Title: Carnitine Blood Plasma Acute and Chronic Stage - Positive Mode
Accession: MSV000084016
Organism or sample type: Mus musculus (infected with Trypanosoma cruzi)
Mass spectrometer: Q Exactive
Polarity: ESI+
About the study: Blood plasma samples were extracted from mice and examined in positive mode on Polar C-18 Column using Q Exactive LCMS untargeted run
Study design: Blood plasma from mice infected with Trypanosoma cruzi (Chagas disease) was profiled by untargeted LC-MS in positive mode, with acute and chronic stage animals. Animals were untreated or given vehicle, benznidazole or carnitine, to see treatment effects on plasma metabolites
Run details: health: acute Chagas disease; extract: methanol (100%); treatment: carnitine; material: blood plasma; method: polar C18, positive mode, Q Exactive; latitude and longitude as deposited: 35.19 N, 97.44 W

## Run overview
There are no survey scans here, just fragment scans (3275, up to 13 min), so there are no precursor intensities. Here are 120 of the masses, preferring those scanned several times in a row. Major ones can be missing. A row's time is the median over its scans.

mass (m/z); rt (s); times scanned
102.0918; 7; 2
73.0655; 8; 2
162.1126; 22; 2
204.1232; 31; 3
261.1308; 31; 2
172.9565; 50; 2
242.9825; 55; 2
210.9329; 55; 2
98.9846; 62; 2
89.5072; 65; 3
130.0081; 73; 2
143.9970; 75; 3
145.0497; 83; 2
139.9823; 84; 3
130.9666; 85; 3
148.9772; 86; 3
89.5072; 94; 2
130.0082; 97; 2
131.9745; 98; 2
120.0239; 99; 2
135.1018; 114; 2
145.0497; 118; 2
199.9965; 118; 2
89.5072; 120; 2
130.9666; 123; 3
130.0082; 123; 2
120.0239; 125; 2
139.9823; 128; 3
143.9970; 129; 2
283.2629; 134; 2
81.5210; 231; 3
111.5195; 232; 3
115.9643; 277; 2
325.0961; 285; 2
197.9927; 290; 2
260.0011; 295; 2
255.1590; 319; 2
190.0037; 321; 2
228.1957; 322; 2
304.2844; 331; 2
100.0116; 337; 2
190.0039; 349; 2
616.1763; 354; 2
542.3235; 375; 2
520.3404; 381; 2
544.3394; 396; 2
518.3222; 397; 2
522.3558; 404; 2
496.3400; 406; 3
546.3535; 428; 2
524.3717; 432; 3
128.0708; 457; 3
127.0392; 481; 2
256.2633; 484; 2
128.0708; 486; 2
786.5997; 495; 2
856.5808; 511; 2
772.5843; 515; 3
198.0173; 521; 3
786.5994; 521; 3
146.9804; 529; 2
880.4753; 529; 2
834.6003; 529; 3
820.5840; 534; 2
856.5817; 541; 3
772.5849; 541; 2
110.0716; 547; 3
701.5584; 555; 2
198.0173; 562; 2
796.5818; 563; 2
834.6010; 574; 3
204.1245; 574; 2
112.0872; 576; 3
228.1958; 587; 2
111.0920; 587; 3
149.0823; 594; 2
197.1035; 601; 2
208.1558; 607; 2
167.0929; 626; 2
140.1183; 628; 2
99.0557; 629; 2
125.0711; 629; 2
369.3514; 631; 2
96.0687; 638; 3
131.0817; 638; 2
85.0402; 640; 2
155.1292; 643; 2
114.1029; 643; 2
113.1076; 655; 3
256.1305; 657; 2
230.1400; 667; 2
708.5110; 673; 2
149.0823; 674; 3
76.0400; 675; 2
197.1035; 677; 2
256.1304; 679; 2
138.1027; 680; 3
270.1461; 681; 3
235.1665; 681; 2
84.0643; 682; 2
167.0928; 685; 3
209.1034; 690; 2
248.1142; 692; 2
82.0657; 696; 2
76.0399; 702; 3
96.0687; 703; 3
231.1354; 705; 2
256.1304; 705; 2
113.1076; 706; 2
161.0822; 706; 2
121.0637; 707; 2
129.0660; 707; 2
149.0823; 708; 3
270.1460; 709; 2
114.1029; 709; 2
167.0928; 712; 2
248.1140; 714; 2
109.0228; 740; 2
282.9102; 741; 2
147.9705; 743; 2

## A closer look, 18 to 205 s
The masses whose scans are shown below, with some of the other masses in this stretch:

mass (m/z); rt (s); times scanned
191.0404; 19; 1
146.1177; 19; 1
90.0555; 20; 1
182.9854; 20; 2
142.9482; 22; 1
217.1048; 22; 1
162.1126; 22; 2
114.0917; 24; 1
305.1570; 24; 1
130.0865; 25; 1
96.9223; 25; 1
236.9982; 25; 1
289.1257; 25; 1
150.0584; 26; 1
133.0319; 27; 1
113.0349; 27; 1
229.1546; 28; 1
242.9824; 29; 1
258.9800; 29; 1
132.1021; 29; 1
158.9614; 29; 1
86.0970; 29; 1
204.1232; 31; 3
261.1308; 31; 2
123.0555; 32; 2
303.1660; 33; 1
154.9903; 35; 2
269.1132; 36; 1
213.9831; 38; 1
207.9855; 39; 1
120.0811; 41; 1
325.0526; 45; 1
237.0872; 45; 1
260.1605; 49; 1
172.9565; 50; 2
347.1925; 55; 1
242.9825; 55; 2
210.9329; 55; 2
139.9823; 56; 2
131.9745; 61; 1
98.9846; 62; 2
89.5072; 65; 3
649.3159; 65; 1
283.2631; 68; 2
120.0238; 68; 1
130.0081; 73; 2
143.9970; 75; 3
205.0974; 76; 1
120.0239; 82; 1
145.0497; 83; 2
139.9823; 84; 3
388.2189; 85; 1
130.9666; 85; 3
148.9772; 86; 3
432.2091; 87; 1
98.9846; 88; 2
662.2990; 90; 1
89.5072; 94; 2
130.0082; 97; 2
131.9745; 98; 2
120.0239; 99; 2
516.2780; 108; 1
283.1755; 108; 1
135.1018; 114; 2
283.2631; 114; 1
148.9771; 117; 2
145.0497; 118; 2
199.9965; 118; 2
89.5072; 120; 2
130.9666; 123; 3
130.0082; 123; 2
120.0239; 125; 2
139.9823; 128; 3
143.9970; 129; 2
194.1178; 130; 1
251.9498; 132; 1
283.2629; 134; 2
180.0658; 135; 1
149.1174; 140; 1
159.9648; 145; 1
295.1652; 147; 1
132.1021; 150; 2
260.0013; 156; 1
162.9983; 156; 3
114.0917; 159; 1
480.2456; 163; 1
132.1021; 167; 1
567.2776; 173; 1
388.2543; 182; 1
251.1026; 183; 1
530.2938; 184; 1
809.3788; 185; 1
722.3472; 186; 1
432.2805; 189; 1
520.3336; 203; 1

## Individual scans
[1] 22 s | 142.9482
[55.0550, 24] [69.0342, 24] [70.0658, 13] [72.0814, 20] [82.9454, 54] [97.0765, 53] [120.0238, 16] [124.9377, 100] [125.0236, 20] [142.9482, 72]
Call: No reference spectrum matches. No confident formula. Neutral losses: H2O to 124.9377.

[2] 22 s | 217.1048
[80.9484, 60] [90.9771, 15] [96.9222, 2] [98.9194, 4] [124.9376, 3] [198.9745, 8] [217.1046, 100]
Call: Reads as inorganic or metal-containing ion. Estimated probability 0.80.

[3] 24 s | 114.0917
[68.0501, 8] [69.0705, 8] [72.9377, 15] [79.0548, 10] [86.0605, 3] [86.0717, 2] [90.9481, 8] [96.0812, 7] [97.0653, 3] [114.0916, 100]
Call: Tentatively Caprolactam, OC1=NCCCCC1 (C6H11NO, [M+H]+). Estimated probability 0.68.
Peak assignments: m/z 68.0501 C4H6N+ (loss of C2H6O); m/z 69.0705 C5H9+ (loss of CH3NO); m/z 79.0548 C6H7+ (loss of H2O + NH3); m/z 86.0605 C4H8NO+ (loss of C2H4); m/z 96.0812 C6H10N+ (loss of H2O); m/z 97.0653 C6H9O+ (loss of NH3); m/z 114.0916 C6H12NO+ precursor
Structure candidates, most likely first: Caprolactam, OC1=NCCCCC1 as [M+H]+, p=68%; Aminocaproic acid, NCCCCCC(=O)O as [M+H-H2O]+, p=4%; none of these, p=28%

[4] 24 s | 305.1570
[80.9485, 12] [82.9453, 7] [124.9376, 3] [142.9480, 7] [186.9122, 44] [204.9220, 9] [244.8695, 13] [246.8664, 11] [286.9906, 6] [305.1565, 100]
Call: Tentative composition C12H26NaO7+. Another ion of the same compound would help confirm this.

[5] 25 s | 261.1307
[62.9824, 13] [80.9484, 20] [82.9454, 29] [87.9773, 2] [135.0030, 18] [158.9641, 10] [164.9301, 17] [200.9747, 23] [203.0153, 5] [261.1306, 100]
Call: The ion is C10H22NaO6+. Another ion of the same compound would help confirm this. Much of the strong signal is not assigned to this ion.

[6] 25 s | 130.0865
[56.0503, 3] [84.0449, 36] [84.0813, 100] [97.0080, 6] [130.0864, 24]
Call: Tentatively Pipecolic acid, O=C(O)C1CCCCN1 (C6H11NO2, [M+H]+). Estimated probability 0.70.
Peak assignments: m/z 84.0449 C4H6NO+ (loss of C2H6O); m/z 84.0813 C5H10N+ (loss of CH2O2); m/z 130.0864 C6H12NO2+ precursor
Structure candidates for C6H11NO2 [M+H]+, most likely first: Pipecolic acid, O=C(O)C1CCCCN1, p=70%; none of these, p=30%

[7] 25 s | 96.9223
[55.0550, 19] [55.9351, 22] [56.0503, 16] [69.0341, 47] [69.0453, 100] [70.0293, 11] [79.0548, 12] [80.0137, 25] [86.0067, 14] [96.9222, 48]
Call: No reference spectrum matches. No confident formula.

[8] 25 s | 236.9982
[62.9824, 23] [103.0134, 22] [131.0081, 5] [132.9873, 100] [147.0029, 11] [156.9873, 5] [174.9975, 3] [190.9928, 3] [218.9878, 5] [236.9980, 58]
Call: Reads as inorganic or metal-containing ion. This scan alone may not settle the call. Estimated probability 0.78.

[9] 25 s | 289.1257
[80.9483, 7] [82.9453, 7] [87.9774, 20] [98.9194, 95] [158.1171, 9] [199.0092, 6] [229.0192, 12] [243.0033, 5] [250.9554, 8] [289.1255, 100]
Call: Tentative composition C11H22NaO7+. Another ion of the same compound would help confirm this.

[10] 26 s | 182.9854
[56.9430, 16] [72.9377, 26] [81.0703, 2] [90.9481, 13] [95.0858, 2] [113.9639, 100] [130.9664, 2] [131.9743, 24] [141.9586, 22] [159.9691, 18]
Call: Reads as inorganic or metal-containing ion. Estimated probability 0.80.

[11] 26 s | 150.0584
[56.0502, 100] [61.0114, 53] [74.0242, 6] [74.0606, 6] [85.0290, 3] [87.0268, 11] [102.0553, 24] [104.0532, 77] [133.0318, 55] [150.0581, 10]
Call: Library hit: Methionine; C5H11NO2S; [M+H]+; C(N)(CCSC)C(=O)O.
Peak assignments: m/z 56.0502 C3H6N+ (loss of C2H6O2S); m/z 61.0114 C2H5S+ (loss of C3H7NO2); m/z 74.0242 C2H4NO2+ (loss of C3H8S); m/z 74.0606 C3H8NO+ (loss of C2H4OS); m/z 85.0290 C4H5O2+; m/z 87.0268 C4H7S+ (loss of CH5NO2); m/z 102.0553 C4H8NO2+ (loss of CH4S); m/z 104.0532 C4H10NS+ (loss of CH2O2); m/z 133.0318 C5H9O2S+ (loss of NH3); m/z 150.0581 C5H12NO2S+ precursor

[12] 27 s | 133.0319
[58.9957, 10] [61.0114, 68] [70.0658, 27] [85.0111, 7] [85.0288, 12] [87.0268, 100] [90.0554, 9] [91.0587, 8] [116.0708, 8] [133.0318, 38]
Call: Elutes with scan 11, and together they fit one molecule, C5H11NO2S, as [M+H]+ there and [M+H-NH3]+ here. Without that clue: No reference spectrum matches. No confident formula. Neutral losses: CH2O2 to 87.0268, CH4S to 85.0288. Low-mass fragments fit 85.0288 C4H5O2+.

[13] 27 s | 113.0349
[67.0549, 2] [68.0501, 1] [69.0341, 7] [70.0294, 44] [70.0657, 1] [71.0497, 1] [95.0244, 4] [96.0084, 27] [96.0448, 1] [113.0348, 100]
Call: Likely Uracil, O=c1cc[nH]c(=O)[nH]1 (C4H4N2O2, [M+H]+). Estimated probability 0.80.
Peak assignments: m/z 70.0294 C3H4NO+ (loss of HNCO); m/z 95.0244 C4H3N2O+ (loss of H2O); m/z 96.0084 C4H2NO2+ (loss of NH3); m/z 113.0348 C4H5N2O2+ precursor
Structure candidates for C4H4N2O2 [M+H]+, most likely first: Uracil, O=c1cc[nH]c(=O)[nH]1, p=80%; none of these, p=20%

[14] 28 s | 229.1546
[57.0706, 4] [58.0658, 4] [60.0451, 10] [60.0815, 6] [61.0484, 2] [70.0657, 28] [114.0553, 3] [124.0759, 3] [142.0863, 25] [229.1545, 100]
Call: Tentatively Tmap, CC(C(=O)N1CCCC1C(=O)[O-])[N+](C)(C)C (C11H21N2O3, [M]+). Estimated probability 0.67.
Peak assignments: m/z 57.0706 C4H9+; m/z 58.0658 C3H8N+; m/z 60.0451 C2H6NO+; m/z 60.0815 C3H10N+; m/z 70.0657 C4H8N+; m/z 114.0553 C5H8NO2+; m/z 124.0759 C7H10NO+; m/z 142.0863 C7H12NO2+ (loss of C4H9NO); m/z 229.1545 C11H21N2O3+ precursor
Structure candidates for C11H20N2O3 [M]+, most likely first: Tmap, CC(C(=O)N1CCCC1C(=O)[O-])[N+](C)(C)C, p=67%; none of these, p=33%

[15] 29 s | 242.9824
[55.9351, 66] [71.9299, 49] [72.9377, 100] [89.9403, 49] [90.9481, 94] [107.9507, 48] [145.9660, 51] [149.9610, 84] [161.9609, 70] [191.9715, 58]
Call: Reads as inorganic or metal-containing ion. Estimated probability 0.80.

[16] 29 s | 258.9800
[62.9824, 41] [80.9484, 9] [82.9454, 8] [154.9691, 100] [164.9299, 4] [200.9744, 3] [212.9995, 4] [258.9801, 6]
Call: Reads as inorganic or metal-containing ion. Estimated probability 0.80.

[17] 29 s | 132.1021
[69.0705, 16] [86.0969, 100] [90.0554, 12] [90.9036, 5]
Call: Tentatively Leucine, CC(C)CC(N)C(=O)O or a related isomer (C6H13NO2, [M+H]+). Estimated probability 0.54.
Peak assignments: m/z 69.0705 C5H9+ (loss of CH5NO2); m/z 86.0969 C5H12N+ (loss of CH2O2); m/z 90.0554 C3H8NO2+ (loss of C3H6)

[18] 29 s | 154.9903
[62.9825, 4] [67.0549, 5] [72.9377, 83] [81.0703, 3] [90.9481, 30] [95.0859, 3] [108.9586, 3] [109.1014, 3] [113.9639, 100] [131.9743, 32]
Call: Reads as inorganic or metal-containing ion. Estimated probability 0.80.

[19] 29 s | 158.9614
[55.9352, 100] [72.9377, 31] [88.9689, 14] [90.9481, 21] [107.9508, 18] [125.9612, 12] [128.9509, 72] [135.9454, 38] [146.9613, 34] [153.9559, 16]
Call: Reads as salt cluster ion. Estimated probability 0.80.

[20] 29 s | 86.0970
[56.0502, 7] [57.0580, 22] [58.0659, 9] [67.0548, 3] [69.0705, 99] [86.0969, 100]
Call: Likely formula C5H11N ([M+H]+, ion C5H12N+). Estimated probability 0.82.
Peak assignments: m/z 56.0502 C3H6N+ (loss of C2H6); m/z 58.0659 C3H8N+ (loss of C2H4); m/z 69.0705 C5H9+ (loss of NH3); m/z 86.0969 C5H12N+ precursor

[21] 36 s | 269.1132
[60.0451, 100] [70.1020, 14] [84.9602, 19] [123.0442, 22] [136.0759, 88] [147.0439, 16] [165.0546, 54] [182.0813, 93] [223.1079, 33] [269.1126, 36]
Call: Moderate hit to Ser-Tyr, NC(CO)C(=O)NC(Cc1ccc(O)cc1)C(=O)O; C12H16N2O5 as [M+H]+. The formula is firmer than the structure.
Peak assignments: m/z 60.0451 C2H6NO+; m/z 123.0442 C7H7O2+; m/z 136.0759 C8H10NO+; m/z 147.0439 C9H7O2+; m/z 165.0546 C9H9O3+; m/z 182.0813 C9H12NO3+ (loss of C3H5NO2); m/z 223.1079 C11H15N2O3+ (loss of CH2O2); m/z 269.1126 C12H17N2O5+ precursor

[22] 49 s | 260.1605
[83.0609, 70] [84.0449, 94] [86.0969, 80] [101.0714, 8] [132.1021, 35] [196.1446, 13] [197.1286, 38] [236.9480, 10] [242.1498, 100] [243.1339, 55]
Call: Likely formula C11H21N3O4 ([M+H]+, ion C11H22N3O4+). Estimated probability 0.97. Likely class: Carboxylic acids and derivatives.
Peak assignments: m/z 83.0609 C4H7N2+; m/z 84.0449 C4H6NO+; m/z 86.0969 C5H12N+; m/z 101.0714 C4H9N2O+; m/z 132.1021 C6H14NO2+; m/z 196.1446 C10H18N3O+ (loss of CH2O2 + H2O); m/z 197.1286 C10H17N2O2+ (loss of CH5NO2); m/z 242.1498 C11H20N3O3+ (loss of H2O); m/z 243.1339 C11H19N2O4+ (loss of NH3)
Structure candidates for C11H21N3O4 [M+H]+, most likely first: Gln-Ile, CCC(C)C(NC(=O)C(N)CCC(N)=O)C(=O)O, p=10%; Gln-Leu, CC(C)CC(NC(=O)C(N)CCC(N)=O)C(=O)O, p=6%; none of these, p=84%

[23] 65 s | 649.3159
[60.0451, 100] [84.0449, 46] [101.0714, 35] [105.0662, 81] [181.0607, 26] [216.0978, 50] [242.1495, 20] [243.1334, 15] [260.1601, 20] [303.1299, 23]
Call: Likely formula C25H44N8O12 ([M+H]+, ion C25H45N8O12+). Estimated probability 0.99.
Peak assignments: m/z 60.0451 C2H6NO+; m/z 84.0449 C4H6NO+; m/z 101.0714 C4H9N2O+; m/z 105.0662 C3H9N2O2+; m/z 181.0607 C8H9N2O3+; m/z 216.0978 C8H14N3O4+; m/z 243.1334 C9H17N5O3+•
Structure candidates for C25H44N8O12 [M+H]+, most likely first: CC(C)CC(NC(=O)C(CCC(N)=O)NC(=O)C(CO)NC(=O)C(CO)NC(=O)C(CCC(N)=O)NC(=O)C(N)CO)C(=O)O (in silico), p=17%; none of these, p=83%

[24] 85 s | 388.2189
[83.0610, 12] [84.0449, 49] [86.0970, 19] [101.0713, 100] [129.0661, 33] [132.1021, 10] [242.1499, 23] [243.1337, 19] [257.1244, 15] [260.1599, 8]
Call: Likely formula C16H29N5O6 ([M+H]+, ion C16H30N5O6+). Estimated probability 0.99.
Peak assignments: m/z 83.0610 C4H7N2+; m/z 84.0449 C4H6NO+; m/z 86.0970 C5H12N+; m/z 101.0713 C4H9N2O+; m/z 129.0661 C5H9N2O2+; m/z 132.1021 C6H14NO2+; m/z 242.1499 C11H20N3O3+; m/z 243.1337 C11H19N2O4+; m/z 257.1244 C10H17N4O4+

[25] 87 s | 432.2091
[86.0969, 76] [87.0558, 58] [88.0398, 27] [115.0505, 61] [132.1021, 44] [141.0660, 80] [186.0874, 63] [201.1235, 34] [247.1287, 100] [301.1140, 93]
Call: Likely formula C17H29N5O8 ([M+H]+, ion C17H30N5O8+). Estimated probability 0.99.
Peak assignments: m/z 86.0969 C5H12N+; m/z 87.0558 C3H7N2O+; m/z 88.0398 C3H6NO2+; m/z 115.0505 C4H7N2O2+; m/z 132.1021 C6H14NO2+; m/z 141.0660 C6H9N2O2+; m/z 186.0874 C7H12N3O3+; m/z 201.1235 C9H17N2O3+; m/z 247.1287 C10H19N2O5+; m/z 301.1140 C11H17N4O6+

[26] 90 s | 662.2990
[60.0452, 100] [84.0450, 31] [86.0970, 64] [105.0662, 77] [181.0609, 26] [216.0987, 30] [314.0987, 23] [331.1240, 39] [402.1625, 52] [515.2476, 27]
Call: Likely formula C26H43N7O13 ([M+H]+, ion C26H44N7O13+). Estimated probability 0.99.
Peak assignments: m/z 60.0452 C2H6NO+; m/z 84.0450 C4H6NO+; m/z 86.0970 C5H12N+; m/z 105.0662 C3H9N2O2+; m/z 181.0609 C8H9N2O3+; m/z 216.0987 C8H14N3O4+

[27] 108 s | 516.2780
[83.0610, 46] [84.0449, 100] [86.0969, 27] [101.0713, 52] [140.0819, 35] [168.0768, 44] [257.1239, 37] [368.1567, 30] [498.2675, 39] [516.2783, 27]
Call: Likely formula C21H37N7O8 ([M+H]+, ion C21H38N7O8+). Estimated probability 0.98.
Peak assignments: m/z 83.0610 C4H7N2+; m/z 84.0449 C4H6NO+; m/z 86.0969 C5H12N+; m/z 101.0713 C4H9N2O+; m/z 140.0819 C6H10N3O+; m/z 168.0768 C7H10N3O2+; m/z 257.1239 C9H21O8+; m/z 368.1567 C15H22N5O6+; m/z 498.2675 C21H36N7O7+ (loss of H2O); m/z 516.2783 C21H38N7O8+ precursor
Structure candidates for C21H37N7O8 [M+H]+, most likely first: CC(C)CC(NC(=O)C(CCC(N)=O)NC(=O)C(C)NC(=O)CNC(=O)C(N)CCC(N)=O)C(=O)O (in silico), p=10%; CC(C)CC(NC(=O)C(CCC(N)=O)NC(=O)C(C)NC(=O)C(CCC(N)=O)NC(=O)CN)C(=O)O (in silico), p=4%; none of these, p=86%

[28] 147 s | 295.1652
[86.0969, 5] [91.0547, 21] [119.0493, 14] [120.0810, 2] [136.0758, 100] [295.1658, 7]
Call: H-Tyr-Leu-OH, CC(C)CC(NC(=O)C(N)Cc1ccc(O)cc1)C(=O)O or a close isomer (C15H22N2O4, [M+H]+). Estimated probability 0.94.
Peak assignments: m/z 86.0969 C5H12N+; m/z 91.0547 C7H7+; m/z 119.0493 C8H7O+; m/z 136.0758 C8H10NO+; m/z 295.1658 C15H23N2O4+ precursor
Structure candidates for C15H22N2O4 [M+H]+, most likely first: H-Tyr-Leu-OH, CC(C)CC(NC(=O)C(N)Cc1ccc(O)cc1)C(=O)O, p=40%; H-Tyr-Ile-OH, CCC(C)C(NC(=O)C(N)Cc1ccc(O)cc1)C(=O)O, p=9%; none of these, p=51%

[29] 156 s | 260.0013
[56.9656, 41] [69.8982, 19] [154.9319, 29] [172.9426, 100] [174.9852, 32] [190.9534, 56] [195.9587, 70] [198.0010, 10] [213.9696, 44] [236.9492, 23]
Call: Reads as inorganic or metal-containing ion. Estimated probability 0.80.

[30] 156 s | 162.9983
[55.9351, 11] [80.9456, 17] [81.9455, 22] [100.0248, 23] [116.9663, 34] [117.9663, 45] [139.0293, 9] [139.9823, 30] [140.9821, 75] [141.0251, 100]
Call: Reads as inorganic or metal-containing ion. This scan alone may not settle the call. Estimated probability 0.78.

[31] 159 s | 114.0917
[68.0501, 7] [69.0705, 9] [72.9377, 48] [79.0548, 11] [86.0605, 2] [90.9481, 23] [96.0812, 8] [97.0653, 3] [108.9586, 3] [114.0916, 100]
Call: Likely formula C6H11NO ([M+H]+, ion C6H12NO+).

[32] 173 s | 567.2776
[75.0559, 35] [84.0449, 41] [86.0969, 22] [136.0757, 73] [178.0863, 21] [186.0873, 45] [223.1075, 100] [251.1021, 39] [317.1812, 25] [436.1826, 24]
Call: Likely formula C25H38N6O9 ([M+H]+, ion C25H39N6O9+). Estimated probability 0.99.
Peak assignments: m/z 75.0559 C2H7N2O+; m/z 84.0449 C4H6NO+; m/z 86.0969 C5H12N+; m/z 136.0757 C8H10NO+; m/z 178.0863 C10H12NO2+; m/z 186.0873 C7H12N3O3+; m/z 223.1075 C11H15N2O3+; m/z 251.1021 C10H13N5O3+•; m/z 436.1826 C19H26N5O7+
Structure candidates for C25H38N6O9 [M+H]+, most likely first: CC(C)CC(NC(=O)C(CCC(N)=O)NC(=O)CNC(=O)C(Cc1ccc(O)cc1)NC(=O)C(N)CO)C(=O)O (in silico), p=16%; none of these, p=84%

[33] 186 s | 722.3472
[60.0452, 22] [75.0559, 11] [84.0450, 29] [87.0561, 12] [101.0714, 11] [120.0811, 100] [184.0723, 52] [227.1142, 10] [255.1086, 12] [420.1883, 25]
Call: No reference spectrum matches. No confident formula. Low-mass fragments fit 120.0811 C8H10N+, 101.0714 C4H9N2O+, 87.0561 C3H7N2O+, 84.0450 C4H6NO+, 75.0559 C2H7N2O+, 60.0452 C2H6NO+. Commonly read as 120.0811 (phenylalanine immonium), 84.0450 (glutamate or glutamine fragment), though other structures fit.

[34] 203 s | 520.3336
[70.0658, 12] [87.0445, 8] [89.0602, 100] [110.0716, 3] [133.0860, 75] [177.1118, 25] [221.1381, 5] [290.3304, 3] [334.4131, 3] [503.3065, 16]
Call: The ion is C22H50NO12+. Estimated probability 0.98.
Peak assignments: m/z 87.0445 C4H7O2+; m/z 89.0602 C4H9O2+; m/z 133.0860 C6H13O3+; m/z 177.1118 C8H17O4+; m/z 221.1381 C10H21O5+; m/z 503.3065 C22H47O12+ (loss of NH3)

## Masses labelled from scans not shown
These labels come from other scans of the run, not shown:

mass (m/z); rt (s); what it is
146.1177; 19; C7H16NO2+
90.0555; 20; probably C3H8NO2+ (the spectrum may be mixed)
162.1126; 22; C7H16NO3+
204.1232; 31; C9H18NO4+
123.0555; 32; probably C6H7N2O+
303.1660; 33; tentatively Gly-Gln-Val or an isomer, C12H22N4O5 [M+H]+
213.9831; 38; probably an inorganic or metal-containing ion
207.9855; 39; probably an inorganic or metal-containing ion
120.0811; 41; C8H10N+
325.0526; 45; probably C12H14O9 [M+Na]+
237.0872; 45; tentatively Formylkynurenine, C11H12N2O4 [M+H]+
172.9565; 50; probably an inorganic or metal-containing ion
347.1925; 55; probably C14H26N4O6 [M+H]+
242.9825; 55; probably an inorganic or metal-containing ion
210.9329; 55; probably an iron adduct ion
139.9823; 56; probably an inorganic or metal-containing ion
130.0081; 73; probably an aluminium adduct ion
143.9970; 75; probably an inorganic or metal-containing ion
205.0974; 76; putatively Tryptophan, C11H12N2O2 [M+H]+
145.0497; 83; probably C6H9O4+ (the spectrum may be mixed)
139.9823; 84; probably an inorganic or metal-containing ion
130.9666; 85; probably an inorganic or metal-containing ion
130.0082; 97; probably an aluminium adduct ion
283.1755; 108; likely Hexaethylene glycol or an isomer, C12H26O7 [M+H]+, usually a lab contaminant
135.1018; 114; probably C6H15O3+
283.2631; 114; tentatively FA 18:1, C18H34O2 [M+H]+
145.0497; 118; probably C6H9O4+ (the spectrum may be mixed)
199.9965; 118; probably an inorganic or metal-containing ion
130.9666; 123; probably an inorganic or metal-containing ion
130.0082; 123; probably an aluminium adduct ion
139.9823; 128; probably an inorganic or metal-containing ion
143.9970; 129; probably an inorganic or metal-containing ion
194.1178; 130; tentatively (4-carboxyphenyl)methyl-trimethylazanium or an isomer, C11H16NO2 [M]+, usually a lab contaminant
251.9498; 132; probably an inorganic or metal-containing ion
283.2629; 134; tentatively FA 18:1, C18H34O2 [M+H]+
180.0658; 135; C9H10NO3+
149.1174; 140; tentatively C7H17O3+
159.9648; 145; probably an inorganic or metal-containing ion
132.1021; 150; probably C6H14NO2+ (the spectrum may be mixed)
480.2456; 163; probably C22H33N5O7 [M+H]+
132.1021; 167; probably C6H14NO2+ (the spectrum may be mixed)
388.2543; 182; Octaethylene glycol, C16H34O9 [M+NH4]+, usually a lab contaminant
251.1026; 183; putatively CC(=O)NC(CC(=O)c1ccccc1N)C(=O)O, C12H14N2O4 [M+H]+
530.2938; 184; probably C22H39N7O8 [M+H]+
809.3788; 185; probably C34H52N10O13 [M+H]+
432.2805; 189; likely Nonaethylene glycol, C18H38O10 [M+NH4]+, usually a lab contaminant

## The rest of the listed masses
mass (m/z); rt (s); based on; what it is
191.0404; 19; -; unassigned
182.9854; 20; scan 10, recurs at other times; probably an inorganic or metal-containing ion (perhaps background, or a peak's tail)
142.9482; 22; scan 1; unassigned
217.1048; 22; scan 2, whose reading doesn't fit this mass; unassigned
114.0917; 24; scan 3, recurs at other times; tentatively Caprolactam, C6H11NO [M+H]+, usually a lab contaminant (perhaps background, or a peak's tail)
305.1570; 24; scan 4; tentatively C12H26NaO7+
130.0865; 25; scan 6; tentatively Pipecolic acid, C6H11NO2 [M+H]+
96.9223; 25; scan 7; unassigned
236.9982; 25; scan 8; probably an inorganic or metal-containing ion
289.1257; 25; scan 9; tentatively C11H22NaO7+
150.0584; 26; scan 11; putatively Methionine, C5H11NO2S [M+H]+
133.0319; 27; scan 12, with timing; probably [M+H-NH3]+ of the molecule that gives 150.0584 (putatively Methionine)
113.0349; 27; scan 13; likely Uracil, C4H4N2O2 [M+H]+
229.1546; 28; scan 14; tentatively Tmap, C11H21N2O3 [M]+
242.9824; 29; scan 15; probably an inorganic or metal-containing ion
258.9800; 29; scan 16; probably an inorganic or metal-containing ion
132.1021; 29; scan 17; tentatively Leucine or an isomer, C6H13NO2 [M+H]+
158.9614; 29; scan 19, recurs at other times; probably a salt cluster ion (perhaps background, or a peak's tail)
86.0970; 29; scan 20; probably C5H11N [M+H]+
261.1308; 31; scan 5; probably C10H22NaO6+ (the spectrum may be mixed)
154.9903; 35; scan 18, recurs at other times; probably an inorganic or metal-containing ion (perhaps background, or a peak's tail)
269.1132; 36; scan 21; tentatively Ser-Tyr or an isomer, C12H16N2O5 [M+H]+
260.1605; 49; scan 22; probably C11H21N3O4 [M+H]+
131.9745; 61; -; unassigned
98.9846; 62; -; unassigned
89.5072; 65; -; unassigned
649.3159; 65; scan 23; probably C25H44N8O12 [M+H]+
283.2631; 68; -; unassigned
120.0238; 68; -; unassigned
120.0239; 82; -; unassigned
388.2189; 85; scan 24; probably C16H29N5O6 [M+H]+
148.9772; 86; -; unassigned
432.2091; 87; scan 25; probably C17H29N5O8 [M+H]+
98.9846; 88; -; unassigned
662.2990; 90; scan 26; probably C26H43N7O13 [M+H]+
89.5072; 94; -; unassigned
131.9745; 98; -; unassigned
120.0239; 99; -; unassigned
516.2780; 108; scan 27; probably C21H37N7O8 [M+H]+
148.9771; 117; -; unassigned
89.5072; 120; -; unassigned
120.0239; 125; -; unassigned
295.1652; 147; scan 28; H-Tyr-Leu-OH or an isomer, C15H22N2O4 [M+H]+
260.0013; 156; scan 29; probably an inorganic or metal-containing ion
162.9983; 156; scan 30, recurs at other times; probably an inorganic or metal-containing ion (perhaps background, or a peak's tail)
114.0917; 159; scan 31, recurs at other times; probably C6H11NO [M+H]+ (perhaps background, or a peak's tail)
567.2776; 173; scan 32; probably C25H38N6O9 [M+H]+
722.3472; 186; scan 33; unassigned
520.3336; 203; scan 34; C22H50NO12+

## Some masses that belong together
- At 26 s, 2 masses probably come from one molecule, putatively Methionine (C5H11NO2S): 150.0584 [M+H]+ and 133.0319 [M+H-NH3]+.